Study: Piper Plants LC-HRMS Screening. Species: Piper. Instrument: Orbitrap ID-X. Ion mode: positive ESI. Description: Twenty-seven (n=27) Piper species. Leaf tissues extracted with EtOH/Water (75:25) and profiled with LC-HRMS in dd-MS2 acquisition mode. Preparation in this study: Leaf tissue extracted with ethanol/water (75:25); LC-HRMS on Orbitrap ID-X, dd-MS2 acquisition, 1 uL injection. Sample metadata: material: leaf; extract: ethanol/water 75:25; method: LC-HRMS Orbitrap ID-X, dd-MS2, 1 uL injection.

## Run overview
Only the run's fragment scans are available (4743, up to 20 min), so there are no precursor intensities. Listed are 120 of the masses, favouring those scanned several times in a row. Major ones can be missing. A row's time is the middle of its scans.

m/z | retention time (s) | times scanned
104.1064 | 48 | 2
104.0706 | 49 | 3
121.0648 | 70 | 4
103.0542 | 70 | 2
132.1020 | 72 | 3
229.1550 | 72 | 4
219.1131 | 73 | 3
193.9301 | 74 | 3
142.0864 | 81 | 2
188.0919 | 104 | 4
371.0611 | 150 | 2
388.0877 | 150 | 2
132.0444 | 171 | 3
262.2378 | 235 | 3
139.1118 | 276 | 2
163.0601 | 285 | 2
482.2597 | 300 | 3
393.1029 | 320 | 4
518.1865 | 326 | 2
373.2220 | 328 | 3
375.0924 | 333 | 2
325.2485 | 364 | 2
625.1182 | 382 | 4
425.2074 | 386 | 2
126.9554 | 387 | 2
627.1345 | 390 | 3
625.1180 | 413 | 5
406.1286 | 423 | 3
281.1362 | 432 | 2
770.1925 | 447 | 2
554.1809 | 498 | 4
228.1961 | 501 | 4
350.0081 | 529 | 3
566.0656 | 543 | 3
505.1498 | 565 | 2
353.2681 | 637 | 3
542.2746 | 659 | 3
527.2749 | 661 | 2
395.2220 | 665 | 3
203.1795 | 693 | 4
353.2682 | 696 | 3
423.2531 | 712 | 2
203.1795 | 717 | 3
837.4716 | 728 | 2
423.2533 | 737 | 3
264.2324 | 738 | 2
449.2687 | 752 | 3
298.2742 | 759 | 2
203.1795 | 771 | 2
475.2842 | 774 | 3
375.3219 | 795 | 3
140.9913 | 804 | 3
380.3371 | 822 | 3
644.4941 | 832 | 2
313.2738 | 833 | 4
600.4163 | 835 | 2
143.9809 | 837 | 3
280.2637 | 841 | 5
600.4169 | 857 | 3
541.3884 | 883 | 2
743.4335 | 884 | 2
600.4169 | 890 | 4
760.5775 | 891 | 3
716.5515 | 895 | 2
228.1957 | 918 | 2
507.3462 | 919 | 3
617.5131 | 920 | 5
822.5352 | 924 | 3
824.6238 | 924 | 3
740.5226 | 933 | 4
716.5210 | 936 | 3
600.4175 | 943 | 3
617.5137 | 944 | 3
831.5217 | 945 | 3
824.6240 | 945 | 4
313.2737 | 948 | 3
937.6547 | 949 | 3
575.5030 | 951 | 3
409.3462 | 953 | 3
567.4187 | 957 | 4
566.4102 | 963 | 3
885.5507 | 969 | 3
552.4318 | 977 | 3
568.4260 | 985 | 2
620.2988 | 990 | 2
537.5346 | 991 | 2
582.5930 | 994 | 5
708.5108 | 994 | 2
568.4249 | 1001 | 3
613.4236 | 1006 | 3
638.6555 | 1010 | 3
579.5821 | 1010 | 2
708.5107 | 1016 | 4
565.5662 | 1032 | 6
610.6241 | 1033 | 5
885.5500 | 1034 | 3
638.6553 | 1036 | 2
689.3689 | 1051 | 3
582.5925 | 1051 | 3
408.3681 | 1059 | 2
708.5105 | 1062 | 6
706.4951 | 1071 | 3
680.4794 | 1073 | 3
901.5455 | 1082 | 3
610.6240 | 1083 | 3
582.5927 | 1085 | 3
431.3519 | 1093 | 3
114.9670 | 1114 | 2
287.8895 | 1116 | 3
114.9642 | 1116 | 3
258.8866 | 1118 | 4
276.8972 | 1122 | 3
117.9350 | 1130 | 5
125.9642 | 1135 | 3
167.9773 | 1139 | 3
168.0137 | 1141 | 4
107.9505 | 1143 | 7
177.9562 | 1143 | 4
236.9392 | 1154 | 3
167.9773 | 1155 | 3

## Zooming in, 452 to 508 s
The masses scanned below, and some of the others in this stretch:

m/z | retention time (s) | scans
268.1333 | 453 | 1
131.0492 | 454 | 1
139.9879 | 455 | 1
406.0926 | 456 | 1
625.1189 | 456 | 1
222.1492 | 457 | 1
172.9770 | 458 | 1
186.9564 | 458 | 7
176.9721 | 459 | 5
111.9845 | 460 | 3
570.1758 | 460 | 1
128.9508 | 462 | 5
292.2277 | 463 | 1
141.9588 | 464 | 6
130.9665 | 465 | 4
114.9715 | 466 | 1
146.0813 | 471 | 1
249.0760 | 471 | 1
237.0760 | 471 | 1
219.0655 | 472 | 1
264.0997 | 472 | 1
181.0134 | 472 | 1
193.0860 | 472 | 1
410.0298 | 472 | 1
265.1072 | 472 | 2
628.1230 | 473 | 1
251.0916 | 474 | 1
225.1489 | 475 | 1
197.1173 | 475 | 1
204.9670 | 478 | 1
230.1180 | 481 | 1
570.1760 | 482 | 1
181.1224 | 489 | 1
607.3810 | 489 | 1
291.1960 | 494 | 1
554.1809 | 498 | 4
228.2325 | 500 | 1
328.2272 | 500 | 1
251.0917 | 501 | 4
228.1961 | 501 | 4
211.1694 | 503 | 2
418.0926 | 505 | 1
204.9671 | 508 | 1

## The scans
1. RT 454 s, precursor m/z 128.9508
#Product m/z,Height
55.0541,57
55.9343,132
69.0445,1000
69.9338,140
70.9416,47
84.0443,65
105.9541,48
Ion formula probably C2H3Cl2O2+. This spectrum alone may not be enough to confirm it. Much of the strong signal is not assigned to this ion.

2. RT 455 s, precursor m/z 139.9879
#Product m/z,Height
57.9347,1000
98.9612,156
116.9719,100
Reads as inorganic or metal-containing ion. Estimated probability 0.80.

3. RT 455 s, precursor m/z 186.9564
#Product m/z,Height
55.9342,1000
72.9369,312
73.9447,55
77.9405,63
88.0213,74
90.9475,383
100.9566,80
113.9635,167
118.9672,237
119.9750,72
Reads as inorganic or metal-containing ion. Estimated probability 0.80.

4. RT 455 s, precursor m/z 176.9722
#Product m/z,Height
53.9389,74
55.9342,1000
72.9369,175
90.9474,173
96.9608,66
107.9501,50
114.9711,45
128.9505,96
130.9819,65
Reads as inorganic or metal-containing ion. Estimated probability 0.80.

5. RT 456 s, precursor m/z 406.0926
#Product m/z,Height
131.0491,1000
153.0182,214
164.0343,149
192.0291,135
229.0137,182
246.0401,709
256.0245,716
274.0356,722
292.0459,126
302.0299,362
Candidate ion formulas, none certain: C17H21NNaO7S+, score 0.16.

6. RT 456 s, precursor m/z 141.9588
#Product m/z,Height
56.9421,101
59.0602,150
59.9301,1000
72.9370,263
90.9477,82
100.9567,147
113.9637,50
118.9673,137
Reads as inorganic or metal-containing ion. Estimated probability 0.80.

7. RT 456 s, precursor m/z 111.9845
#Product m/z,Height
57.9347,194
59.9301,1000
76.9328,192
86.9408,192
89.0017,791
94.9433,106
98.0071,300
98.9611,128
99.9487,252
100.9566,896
Reads as inorganic or metal-containing ion. Estimated probability 0.80.

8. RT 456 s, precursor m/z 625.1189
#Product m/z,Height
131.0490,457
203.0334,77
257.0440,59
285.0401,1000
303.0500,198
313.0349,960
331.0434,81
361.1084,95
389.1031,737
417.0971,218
Ion formula probably C30H25O15+. Estimated probability 0.70.
Peak formulas, by exact mass: m/z 131.0490 C9H7O+; m/z 203.0334 C11H7O4+; m/z 257.0440 C14H9O5+; m/z 303.0500 C15H11O7+; m/z 313.0349 C16H9O7+; m/z 331.0434 C16H11O8+; m/z 417.0971 C24H17O7+

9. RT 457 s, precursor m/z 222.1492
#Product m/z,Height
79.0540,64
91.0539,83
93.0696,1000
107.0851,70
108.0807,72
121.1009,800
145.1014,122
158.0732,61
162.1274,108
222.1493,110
Ion formula probably C13H20NO2+. Estimated probability 0.87.
Peak formulas, by exact mass: m/z 79.0540 C6H7+; m/z 91.0539 C7H7+; m/z 93.0696 C7H9+; m/z 107.0851 C8H11+; m/z 108.0807 C7H10N+; m/z 121.1009 C9H13+; m/z 145.1014 C11H13+ loss of C2H7NO2; m/z 162.1274 C11H16N+ loss of C2H4O2; m/z 222.1493 C13H20NO2+ (precursor)

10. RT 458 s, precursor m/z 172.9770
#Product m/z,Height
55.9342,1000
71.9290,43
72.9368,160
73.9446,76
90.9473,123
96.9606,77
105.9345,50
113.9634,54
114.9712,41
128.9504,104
Reads as inorganic or metal-containing ion. Estimated probability 0.80.

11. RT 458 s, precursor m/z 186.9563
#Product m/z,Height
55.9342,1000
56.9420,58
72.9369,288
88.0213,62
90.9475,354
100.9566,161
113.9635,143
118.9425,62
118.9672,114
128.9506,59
Reads as inorganic or metal-containing ion. Estimated probability 0.80.

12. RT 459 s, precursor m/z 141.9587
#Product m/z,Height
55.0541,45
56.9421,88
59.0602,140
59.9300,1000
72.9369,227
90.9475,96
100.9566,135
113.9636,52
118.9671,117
Reads as inorganic or metal-containing ion. Estimated probability 0.80.

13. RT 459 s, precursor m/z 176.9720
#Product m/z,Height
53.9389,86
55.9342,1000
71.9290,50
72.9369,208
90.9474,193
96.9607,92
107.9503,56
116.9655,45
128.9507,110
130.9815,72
Reads as inorganic or metal-containing ion. Estimated probability 0.80.

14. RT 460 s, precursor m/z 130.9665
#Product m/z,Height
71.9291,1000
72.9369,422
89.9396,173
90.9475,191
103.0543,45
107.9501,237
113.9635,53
Reads as inorganic or metal-containing ion. Estimated probability 0.80.

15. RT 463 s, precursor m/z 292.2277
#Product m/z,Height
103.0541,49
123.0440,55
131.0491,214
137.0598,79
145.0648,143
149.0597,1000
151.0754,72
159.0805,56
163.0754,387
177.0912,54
Composition C18H30NO2+; not identified further. Estimated probability 1.00.
Peak formulas, by exact mass: m/z 103.0541 C8H7+; m/z 123.0440 C7H7O2+; m/z 131.0491 C9H7O+; m/z 137.0598 C8H9O2+; m/z 145.0648 C10H9O+; m/z 149.0597 C9H9O2+; m/z 151.0754 C9H11O2+; m/z 159.0805 C11H11O+; m/z 163.0754 C10H11O2+; m/z 177.0912 C11H13O2+

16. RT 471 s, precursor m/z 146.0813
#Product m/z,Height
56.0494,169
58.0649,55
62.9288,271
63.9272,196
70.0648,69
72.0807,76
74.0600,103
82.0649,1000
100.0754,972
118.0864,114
C6H12NO3+; most likely C6H11NO3 as [M+H]+. No structure assigned. Estimated probability 0.98.
Peak formulas, by exact mass: m/z 56.0494 C3H6N+ loss of C3H6O3; m/z 58.0649 C3H8N+ loss of C3H4O3; m/z 70.0648 C4H8N+ loss of C2H4O3; m/z 72.0807 C4H10N+ loss of C2H2O3; m/z 74.0600 C3H8NO+ loss of C3H4O2; m/z 82.0649 C5H8N+ loss of CH2O2 + H2O; m/z 100.0754 C5H10NO+ loss of CH2O2; m/z 118.0864 C5H12NO2+ loss of CO
Structure candidates for C6H11NO3 [M+H]+, most likely first: CN1CC(O)CC1C(=O)O, p=0.37; O=C(O)C1CCC(O)CN1, p=0.07; (4-hydroxy-1-methylpyrrolidin-2-yl) formate, CN1CC(O)CC1OC=O, p=0.04; something else, p=0.52

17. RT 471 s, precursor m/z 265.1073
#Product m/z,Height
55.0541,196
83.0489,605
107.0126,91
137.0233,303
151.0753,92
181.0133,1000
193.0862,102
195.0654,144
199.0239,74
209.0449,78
C14H17O5+; most likely C14H16O5 as [M+H]+. No structure assigned. Estimated probability 1.00.
Peak formulas, by exact mass: m/z 55.0541 C4H7+; m/z 83.0489 C5H7O+; m/z 137.0233 C7H5O3+; m/z 151.0753 C9H11O2+; m/z 181.0133 C8H5O5+ loss of C6H12; m/z 193.0862 C11H13O3+ loss of C3H4O2; m/z 195.0654 C10H11O4+ loss of C4H6O; m/z 209.0449 C10H9O5+ loss of C4H8
Structure candidates for C14H16O5 [M+H]+, most likely first: CCOC(=O)c1cc(O)c2c(c1)C(=O)CC(C)(C)O2 (in silico), p=0.11; something else, p=0.89

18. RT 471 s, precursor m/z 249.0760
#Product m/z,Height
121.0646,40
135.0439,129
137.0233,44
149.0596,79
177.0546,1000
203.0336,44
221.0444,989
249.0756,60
Composition C13H13O5+; not identified further. Estimated probability 0.99.
Peak formulas, by exact mass: m/z 121.0646 C8H9O+; m/z 135.0439 C8H7O2+; m/z 137.0233 C7H5O3+; m/z 149.0596 C9H9O2+; m/z 177.0546 C10H9O3+ loss of C3H4O2; m/z 203.0336 C11H7O4+ loss of C2H6O; m/z 221.0444 C11H9O5+ loss of C2H4; m/z 249.0756 C13H13O5+ (precursor)

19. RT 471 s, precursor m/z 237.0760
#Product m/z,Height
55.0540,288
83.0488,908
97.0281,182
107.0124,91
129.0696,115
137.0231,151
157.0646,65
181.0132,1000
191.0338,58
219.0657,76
C12H13O5+; most likely C12H12O5 as [M+H]+. No structure assigned. Estimated probability 0.99.
Peak formulas, by exact mass: m/z 55.0540 C4H7+; m/z 83.0488 C5H7O+; m/z 97.0281 C5H5O2+; m/z 129.0696 C10H9+; m/z 137.0231 C7H5O3+; m/z 157.0646 C11H9O+ loss of CH4O4; m/z 181.0132 C8H5O5+ loss of C4H8; m/z 191.0338 C10H7O4+ loss of C2H6O; m/z 219.0657 C12H11O4+ loss of H2O
Structure candidates for C12H12O5 [M+H]+, most likely first: cyclolanceaefolic acid, CC1(C)CC(=O)c2cc(C(=O)O)cc(O)c2O1, p=0.06; lanceaefolic acid, CC(C)=CC(=O)c1cc(C(=O)O)cc(O)c1O, p=0.05; something else, p=0.89

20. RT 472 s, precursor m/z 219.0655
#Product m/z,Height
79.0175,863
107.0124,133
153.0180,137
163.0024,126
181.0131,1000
Appears at about the same time as scan 19, and together they fit one molecule, C12H12O5, as [M+H]+ there and [M+H-H2O]+ here. The ion is then C12H11O4+.
Peak formulas, by exact mass: m/z 79.0175 C5H3O+; m/z 153.0180 C7H5O4+ loss of C5H6

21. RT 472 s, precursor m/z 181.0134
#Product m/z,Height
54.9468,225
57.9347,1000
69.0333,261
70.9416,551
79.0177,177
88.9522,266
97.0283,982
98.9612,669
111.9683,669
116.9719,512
Composition C8H5O5+; not identified further. May be an in-source fragment. Much of the strong signal is not assigned to this ion.

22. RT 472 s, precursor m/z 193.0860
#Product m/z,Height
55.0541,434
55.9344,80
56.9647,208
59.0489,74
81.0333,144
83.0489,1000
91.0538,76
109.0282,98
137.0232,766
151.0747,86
Composition C11H13O3+; not identified further. Estimated probability 1.00.
Peak formulas, by exact mass: m/z 55.0541 C4H7+; m/z 59.0489 C3H7O+; m/z 81.0333 C5H5O+; m/z 83.0489 C5H7O+; m/z 91.0538 C7H7+; m/z 109.0282 C6H5O2+ loss of C5H8O; m/z 137.0232 C7H5O3+ loss of C4H8; m/z 151.0747 C9H11O2+ loss of C2H2O

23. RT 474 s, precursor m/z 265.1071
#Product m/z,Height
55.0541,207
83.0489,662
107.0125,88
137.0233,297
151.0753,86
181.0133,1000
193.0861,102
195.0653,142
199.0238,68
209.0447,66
C14H17O5+; most likely C14H16O5 as [M+H]+. No structure assigned. Estimated probability 1.00.
Peak formulas, by exact mass: m/z 55.0541 C4H7+; m/z 83.0489 C5H7O+; m/z 137.0233 C7H5O3+; m/z 151.0753 C9H11O2+; m/z 181.0133 C8H5O5+ loss of C6H12; m/z 193.0861 C11H13O3+ loss of C3H4O2; m/z 195.0653 C10H11O4+ loss of C4H6O; m/z 209.0447 C10H9O5+ loss of C4H8
Structure candidates for C14H16O5 [M+H]+, most likely first: CCOC(=O)c1cc(O)c2c(c1)C(=O)CC(C)(C)O2 (in silico), p=0.11; something else, p=0.89

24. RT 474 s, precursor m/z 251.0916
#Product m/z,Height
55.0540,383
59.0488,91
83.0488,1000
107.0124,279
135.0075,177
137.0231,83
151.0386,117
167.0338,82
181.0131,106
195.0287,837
C13H15O5+; most likely C13H14O5 as [M+H]+. No structure assigned. Estimated probability 0.96.
Peak formulas, by exact mass: m/z 55.0540 C4H7+; m/z 59.0488 C3H7O+; m/z 83.0488 C5H7O+; m/z 137.0231 C7H5O3+; m/z 151.0386 C8H7O3+; m/z 167.0338 C8H7O4+ loss of C5H8O; m/z 181.0131 C8H5O5+ loss of C5H10; m/z 195.0287 C9H7O5+ loss of C4H8
Structure candidates for C13H14O5 [M+H]+, most likely first: Cyclolanceaefolic acid methyl ester, COC(=O)c1cc(O)c2c(c1)C(=O)CC(C)(C)O2, p=0.14; lanceaefolic acid methyl ester, COC(=O)c1cc(O)c(O)c(C(=O)C=C(C)C)c1, p=0.09; COC(=O)c1cc(O)cc2c1C(=O)CC(C)(C)O2, p=0.08; something else, p=0.69

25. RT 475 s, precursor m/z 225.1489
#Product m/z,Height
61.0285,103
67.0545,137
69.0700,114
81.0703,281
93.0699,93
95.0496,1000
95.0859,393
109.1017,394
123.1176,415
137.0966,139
Composition C13H21O3+; not identified further. Estimated probability 1.00.
Peak formulas, by exact mass: m/z 61.0285 C2H5O2+; m/z 67.0545 C5H7+; m/z 69.0700 C5H9+; m/z 81.0703 C6H9+; m/z 93.0699 C7H9+; m/z 95.0496 C6H7O+; m/z 95.0859 C7H11+; m/z 109.1017 C8H13+; m/z 123.1176 C9H15+; m/z 137.0966 C9H13O+ loss of C4H8O2

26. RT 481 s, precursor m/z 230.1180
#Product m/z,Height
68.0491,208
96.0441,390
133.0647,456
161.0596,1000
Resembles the [M+H]+ spectrum of Piperlotine A (COc1ccc(C=CC(=O)N2CCCC2)cc1, m/z 232.1332); the precursor differs by -H2. So [M+H]+ of C14H15NO2. Suggests two fewer hydrogens (one more ring or double bond). The link is tentative.
Peak formulas, by exact mass: m/z 68.0491 C4H6N+; m/z 96.0441 C5H6NO+; m/z 133.0647 C9H9O+ loss of C5H7NO; m/z 161.0596 C10H9O2+ loss of C4H7N

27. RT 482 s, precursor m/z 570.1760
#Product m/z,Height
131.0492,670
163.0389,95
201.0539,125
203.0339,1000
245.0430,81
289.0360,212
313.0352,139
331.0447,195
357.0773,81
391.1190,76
Candidate ion formulas, none certain: C32H28NO9+, score 0.60. If right, neutral C32H27NO9, [M+H]+. If C32H28NO9+: assigned product ions: 331.0447 C16H11O8+, 203.0339 C11H7O4+, 201.0539 C12H9O3+, 163.0389 C9H7O3+, 131.0492 C9H7O+.

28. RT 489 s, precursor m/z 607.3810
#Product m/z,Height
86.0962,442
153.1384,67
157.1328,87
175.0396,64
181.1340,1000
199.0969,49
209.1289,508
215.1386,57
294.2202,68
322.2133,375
Ion formula probably C30H51N6O7+. Estimated probability 0.68.
Peak formulas, by exact mass: m/z 86.0962 C5H12N+; m/z 153.1384 C9H17N2+; m/z 157.1328 C8H17N2O+; m/z 175.0396 C10H7O3+; m/z 181.1340 C10H17N2O+; m/z 209.1289 C11H17N2O2+; m/z 215.1386 C10H19N2O3+; m/z 294.2202 C21H28N+
Structure candidates for C30H50N6O7 [M+H]+, most likely first: fusahexin, CC(C)CC1NC(=O)C(C)NC(=O)C(CC(C)C)NC(=O)C(CC(C)C)NC(=O)C2CCC3OC(C)C(NC1=O)C(=O)N32, p=0.10; CCC(C)C1NC(=O)C2CC=CN2C(=O)C(C(C)O)NC(=O)C(CC(C)C)NC(=O)C(C)NC(=O)C(CC(C)C)NC1=O (in silico), p=0.07; something else, p=0.83

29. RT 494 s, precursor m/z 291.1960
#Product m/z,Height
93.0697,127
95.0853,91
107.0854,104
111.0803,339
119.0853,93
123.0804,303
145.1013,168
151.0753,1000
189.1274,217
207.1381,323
Composition C18H27O3+; not identified further. Estimated probability 0.99.
Peak formulas, by exact mass: m/z 93.0697 C7H9+; m/z 95.0853 C7H11+; m/z 107.0854 C8H11+; m/z 111.0803 C7H11O+; m/z 119.0853 C9H11+; m/z 123.0804 C8H11O+; m/z 145.1013 C11H13+; m/z 151.0753 C9H11O2+; m/z 189.1274 C13H17O+; m/z 207.1381 C13H19O2+ loss of C5H8O

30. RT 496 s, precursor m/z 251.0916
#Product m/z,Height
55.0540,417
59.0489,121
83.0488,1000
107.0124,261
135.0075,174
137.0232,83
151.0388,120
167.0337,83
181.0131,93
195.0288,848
C13H15O5+; most likely C13H14O5 as [M+H]+. No structure assigned. Estimated probability 0.95.
Peak formulas, by exact mass: m/z 55.0540 C4H7+; m/z 59.0489 C3H7O+; m/z 83.0488 C5H7O+; m/z 137.0232 C7H5O3+; m/z 151.0388 C8H7O3+; m/z 167.0337 C8H7O4+ loss of C5H8O; m/z 181.0131 C8H5O5+ loss of C5H10; m/z 195.0288 C9H7O5+ loss of C4H8
Structure candidates for C13H14O5 [M+H]+, most likely first: Cyclolanceaefolic acid methyl ester, COC(=O)c1cc(O)c2c(c1)C(=O)CC(C)(C)O2, p=0.14; lanceaefolic acid methyl ester, COC(=O)c1cc(O)c(O)c(C(=O)C=C(C)C)c1, p=0.09; COC(=O)c1cc(O)cc2c1C(=O)CC(C)(C)O2, p=0.08; something else, p=0.69

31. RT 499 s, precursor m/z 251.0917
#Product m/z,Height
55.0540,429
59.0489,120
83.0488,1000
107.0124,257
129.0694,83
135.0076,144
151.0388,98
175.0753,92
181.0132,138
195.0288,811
C13H15O5+; most likely C13H14O5 as [M+H]+. No structure assigned. Estimated probability 0.95.
Peak formulas, by exact mass: m/z 55.0540 C4H7+; m/z 59.0489 C3H7O+; m/z 83.0488 C5H7O+; m/z 129.0694 C10H9+; m/z 151.0388 C8H7O3+; m/z 175.0753 C11H11O2+ loss of C2H4O3; m/z 181.0132 C8H5O5+ loss of C5H10; m/z 195.0288 C9H7O5+ loss of C4H8
Structure candidates for C13H14O5 [M+H]+, most likely first: Cyclolanceaefolic acid methyl ester, COC(=O)c1cc(O)c2c(c1)C(=O)CC(C)(C)O2, p=0.14; lanceaefolic acid methyl ester, COC(=O)c1cc(O)c(O)c(C(=O)C=C(C)C)c1, p=0.09; COC(=O)c1cc(O)cc2c1C(=O)CC(C)(C)O2, p=0.08; something else, p=0.69

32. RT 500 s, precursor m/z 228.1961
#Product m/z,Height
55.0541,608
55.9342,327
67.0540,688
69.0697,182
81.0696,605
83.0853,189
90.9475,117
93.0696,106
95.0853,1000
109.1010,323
Composition C13H26NO2+; not identified further. Estimated probability 1.00.
Peak formulas, by exact mass: m/z 55.0541 C4H7+; m/z 67.0540 C5H7+; m/z 69.0697 C5H9+; m/z 81.0696 C6H9+; m/z 83.0853 C6H11+; m/z 93.0696 C7H9+; m/z 95.0853 C7H11+; m/z 109.1010 C8H13+

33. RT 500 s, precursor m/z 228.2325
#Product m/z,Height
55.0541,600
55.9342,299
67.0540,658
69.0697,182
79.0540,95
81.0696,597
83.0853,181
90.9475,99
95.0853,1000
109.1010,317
Composition C14H30NO+; not identified further. Estimated probability 1.00.
Peak formulas, by exact mass: m/z 55.0541 C4H7+; m/z 67.0540 C5H7+; m/z 69.0697 C5H9+; m/z 79.0540 C6H7+; m/z 81.0696 C6H9+; m/z 83.0853 C6H11+; m/z 95.0853 C7H11+; m/z 109.1010 C8H13+

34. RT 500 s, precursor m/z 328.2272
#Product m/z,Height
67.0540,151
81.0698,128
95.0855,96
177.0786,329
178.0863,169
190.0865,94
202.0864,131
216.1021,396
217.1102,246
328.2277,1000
Ion formula probably C21H30NO2+. Estimated probability 0.83.
Peak formulas, by exact mass: m/z 67.0540 C5H7+; m/z 81.0698 C6H9+; m/z 95.0855 C7H11+; m/z 177.0786 C10H11NO2+•; m/z 178.0863 C10H12NO2+; m/z 190.0865 C11H12NO2+; m/z 202.0864 C12H12NO2+; m/z 216.1021 C13H14NO2+; m/z 217.1102 C13H15NO2+•; m/z 328.2277 C21H30NO2+ (precursor)

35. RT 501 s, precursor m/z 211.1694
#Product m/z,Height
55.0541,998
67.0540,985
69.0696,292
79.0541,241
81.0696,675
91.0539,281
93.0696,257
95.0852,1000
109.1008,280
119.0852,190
Composition C13H23O2+; not identified further. Estimated probability 1.00.
Peak formulas, by exact mass: m/z 55.0541 C4H7+; m/z 67.0540 C5H7+; m/z 69.0696 C5H9+; m/z 79.0541 C6H7+; m/z 81.0696 C6H9+; m/z 91.0539 C7H7+; m/z 93.0696 C7H9+; m/z 95.0852 C7H11+; m/z 109.1008 C8H13+

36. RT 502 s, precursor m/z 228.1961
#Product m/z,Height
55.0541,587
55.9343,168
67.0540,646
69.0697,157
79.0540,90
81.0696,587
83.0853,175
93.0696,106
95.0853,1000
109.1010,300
Composition C13H26NO2+; not identified further. Estimated probability 1.00.
Peak formulas, by exact mass: m/z 55.0541 C4H7+; m/z 67.0540 C5H7+; m/z 69.0697 C5H9+; m/z 79.0540 C6H7+; m/z 81.0696 C6H9+; m/z 83.0853 C6H11+; m/z 93.0696 C7H9+; m/z 95.0853 C7H11+; m/z 109.1010 C8H13+

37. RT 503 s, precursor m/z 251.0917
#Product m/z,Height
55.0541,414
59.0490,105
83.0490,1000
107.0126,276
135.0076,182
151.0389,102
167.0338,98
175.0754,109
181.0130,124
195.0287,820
C13H15O5+; most likely C13H14O5 as [M+H]+. No structure assigned. Estimated probability 0.96.
Peak formulas, by exact mass: m/z 55.0541 C4H7+; m/z 59.0490 C3H7O+; m/z 83.0490 C5H7O+; m/z 151.0389 C8H7O3+; m/z 167.0338 C8H7O4+ loss of C5H8O; m/z 175.0754 C11H11O2+ loss of C2H4O3; m/z 181.0130 C8H5O5+ loss of C5H10; m/z 195.0287 C9H7O5+ loss of C4H8
Structure candidates for C13H14O5 [M+H]+, most likely first: Cyclolanceaefolic acid methyl ester, COC(=O)c1cc(O)c2c(c1)C(=O)CC(C)(C)O2, p=0.14; lanceaefolic acid methyl ester, COC(=O)c1cc(O)c(O)c(C(=O)C=C(C)C)c1, p=0.09; COC(=O)c1cc(O)cc2c1C(=O)CC(C)(C)O2, p=0.08; something else, p=0.69

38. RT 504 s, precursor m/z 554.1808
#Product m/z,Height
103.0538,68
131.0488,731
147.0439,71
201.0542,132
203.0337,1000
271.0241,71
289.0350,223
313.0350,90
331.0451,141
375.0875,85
Candidate ion formulas, none certain: C24H32N3O10S+, score 0.15. Fragments with one fitting formula: 103.0538 C8H7+.

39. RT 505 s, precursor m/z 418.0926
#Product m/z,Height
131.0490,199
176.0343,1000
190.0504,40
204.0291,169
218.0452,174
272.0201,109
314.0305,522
Candidate ion formulas, none certain: C18H21NNaO7S+, score 0.34.

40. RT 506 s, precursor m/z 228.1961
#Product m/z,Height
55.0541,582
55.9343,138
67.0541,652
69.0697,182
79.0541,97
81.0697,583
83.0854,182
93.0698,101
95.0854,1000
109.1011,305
Composition C13H26NO2+; not identified further. Estimated probability 1.00.
Peak formulas, by exact mass: m/z 55.0541 C4H7+; m/z 67.0541 C5H7+; m/z 69.0697 C5H9+; m/z 79.0541 C6H7+; m/z 81.0697 C6H9+; m/z 83.0854 C6H11+; m/z 93.0698 C7H9+; m/z 95.0854 C7H11+; m/z 109.1011 C8H13+

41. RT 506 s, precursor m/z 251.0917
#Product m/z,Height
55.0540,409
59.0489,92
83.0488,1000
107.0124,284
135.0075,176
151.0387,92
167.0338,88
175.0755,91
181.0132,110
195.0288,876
C13H15O5+; most likely C13H14O5 as [M+H]+. No structure assigned. Estimated probability 0.95.
Peak formulas, by exact mass: m/z 55.0540 C4H7+; m/z 59.0489 C3H7O+; m/z 83.0488 C5H7O+; m/z 151.0387 C8H7O3+; m/z 167.0338 C8H7O4+ loss of C5H8O; m/z 175.0755 C11H11O2+ loss of C2H4O3; m/z 181.0132 C8H5O5+ loss of C5H10; m/z 195.0288 C9H7O5+ loss of C4H8
Structure candidates for C13H14O5 [M+H]+, most likely first: Cyclolanceaefolic acid methyl ester, COC(=O)c1cc(O)c2c(c1)C(=O)CC(C)(C)O2, p=0.14; lanceaefolic acid methyl ester, COC(=O)c1cc(O)c(O)c(C(=O)C=C(C)C)c1, p=0.09; COC(=O)c1cc(O)cc2c1C(=O)CC(C)(C)O2, p=0.08; something else, p=0.69

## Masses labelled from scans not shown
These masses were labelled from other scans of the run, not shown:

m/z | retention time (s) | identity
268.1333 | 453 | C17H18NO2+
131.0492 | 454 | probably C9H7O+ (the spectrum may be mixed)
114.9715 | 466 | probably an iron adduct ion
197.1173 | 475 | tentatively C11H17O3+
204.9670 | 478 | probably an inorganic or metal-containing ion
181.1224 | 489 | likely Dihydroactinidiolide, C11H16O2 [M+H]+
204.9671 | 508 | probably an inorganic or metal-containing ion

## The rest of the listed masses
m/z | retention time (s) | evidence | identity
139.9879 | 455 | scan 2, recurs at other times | probably an inorganic or metal-containing ion (perhaps background, or a peak's tail)
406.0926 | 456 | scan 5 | not assigned
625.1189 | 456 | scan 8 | tentatively C30H25O15+
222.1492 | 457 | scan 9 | tentatively C13H20NO2+
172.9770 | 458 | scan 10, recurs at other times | probably an inorganic or metal-containing ion (perhaps background, or a peak's tail)
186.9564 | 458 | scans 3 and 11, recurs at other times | probably an inorganic or metal-containing ion (perhaps background, or a peak's tail)
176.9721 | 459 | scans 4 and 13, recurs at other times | probably an inorganic or metal-containing ion (perhaps background, or a peak's tail)
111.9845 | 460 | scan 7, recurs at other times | probably an inorganic or metal-containing ion (perhaps background, or a peak's tail)
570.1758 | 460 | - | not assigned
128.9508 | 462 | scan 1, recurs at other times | tentatively C2H3Cl2O2+ (the spectrum may be mixed) (perhaps background, or a peak's tail)
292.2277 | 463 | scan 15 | C18H30NO2+
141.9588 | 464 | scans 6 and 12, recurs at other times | probably an inorganic or metal-containing ion (perhaps background, or a peak's tail)
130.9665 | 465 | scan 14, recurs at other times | probably an inorganic or metal-containing ion (perhaps background, or a peak's tail)
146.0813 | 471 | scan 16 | probably C6H11NO3 [M+H]+
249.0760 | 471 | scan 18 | C13H13O5+
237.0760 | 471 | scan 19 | probably C12H12O5 [M+H]+
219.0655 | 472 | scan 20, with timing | probably [M+H-H2O]+ of the molecule that gives 237.0760 (C12H12O5)
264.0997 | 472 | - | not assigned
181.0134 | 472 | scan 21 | probably C8H5O5+ (the spectrum may be mixed)
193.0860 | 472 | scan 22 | C11H13O3+
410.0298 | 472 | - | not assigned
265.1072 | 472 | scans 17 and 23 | probably C14H16O5 [M+H]+
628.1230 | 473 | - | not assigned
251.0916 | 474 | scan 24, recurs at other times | probably C13H14O5 [M+H]+ (perhaps background, or a peak's tail)
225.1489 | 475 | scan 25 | C13H21O3+
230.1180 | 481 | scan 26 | probably C14H15NO2 [M+H]+
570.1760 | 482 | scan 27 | not assigned
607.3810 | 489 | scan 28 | tentatively C30H51N6O7+
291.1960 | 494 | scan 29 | C18H27O3+
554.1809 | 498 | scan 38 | not assigned
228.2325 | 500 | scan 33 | C14H30NO+
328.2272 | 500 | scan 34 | tentatively C21H30NO2+
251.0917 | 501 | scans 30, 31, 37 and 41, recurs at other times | probably C13H14O5 [M+H]+ (perhaps background, or a peak's tail)
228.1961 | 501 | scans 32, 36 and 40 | C13H26NO2+
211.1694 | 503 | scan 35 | C13H23O2+
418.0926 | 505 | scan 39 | not assigned

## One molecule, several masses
- At 471 s, 2 masses probably come from one molecule, C12H12O5: 237.0760 [M+H]+ and 219.0655 [M+H-H2O]+.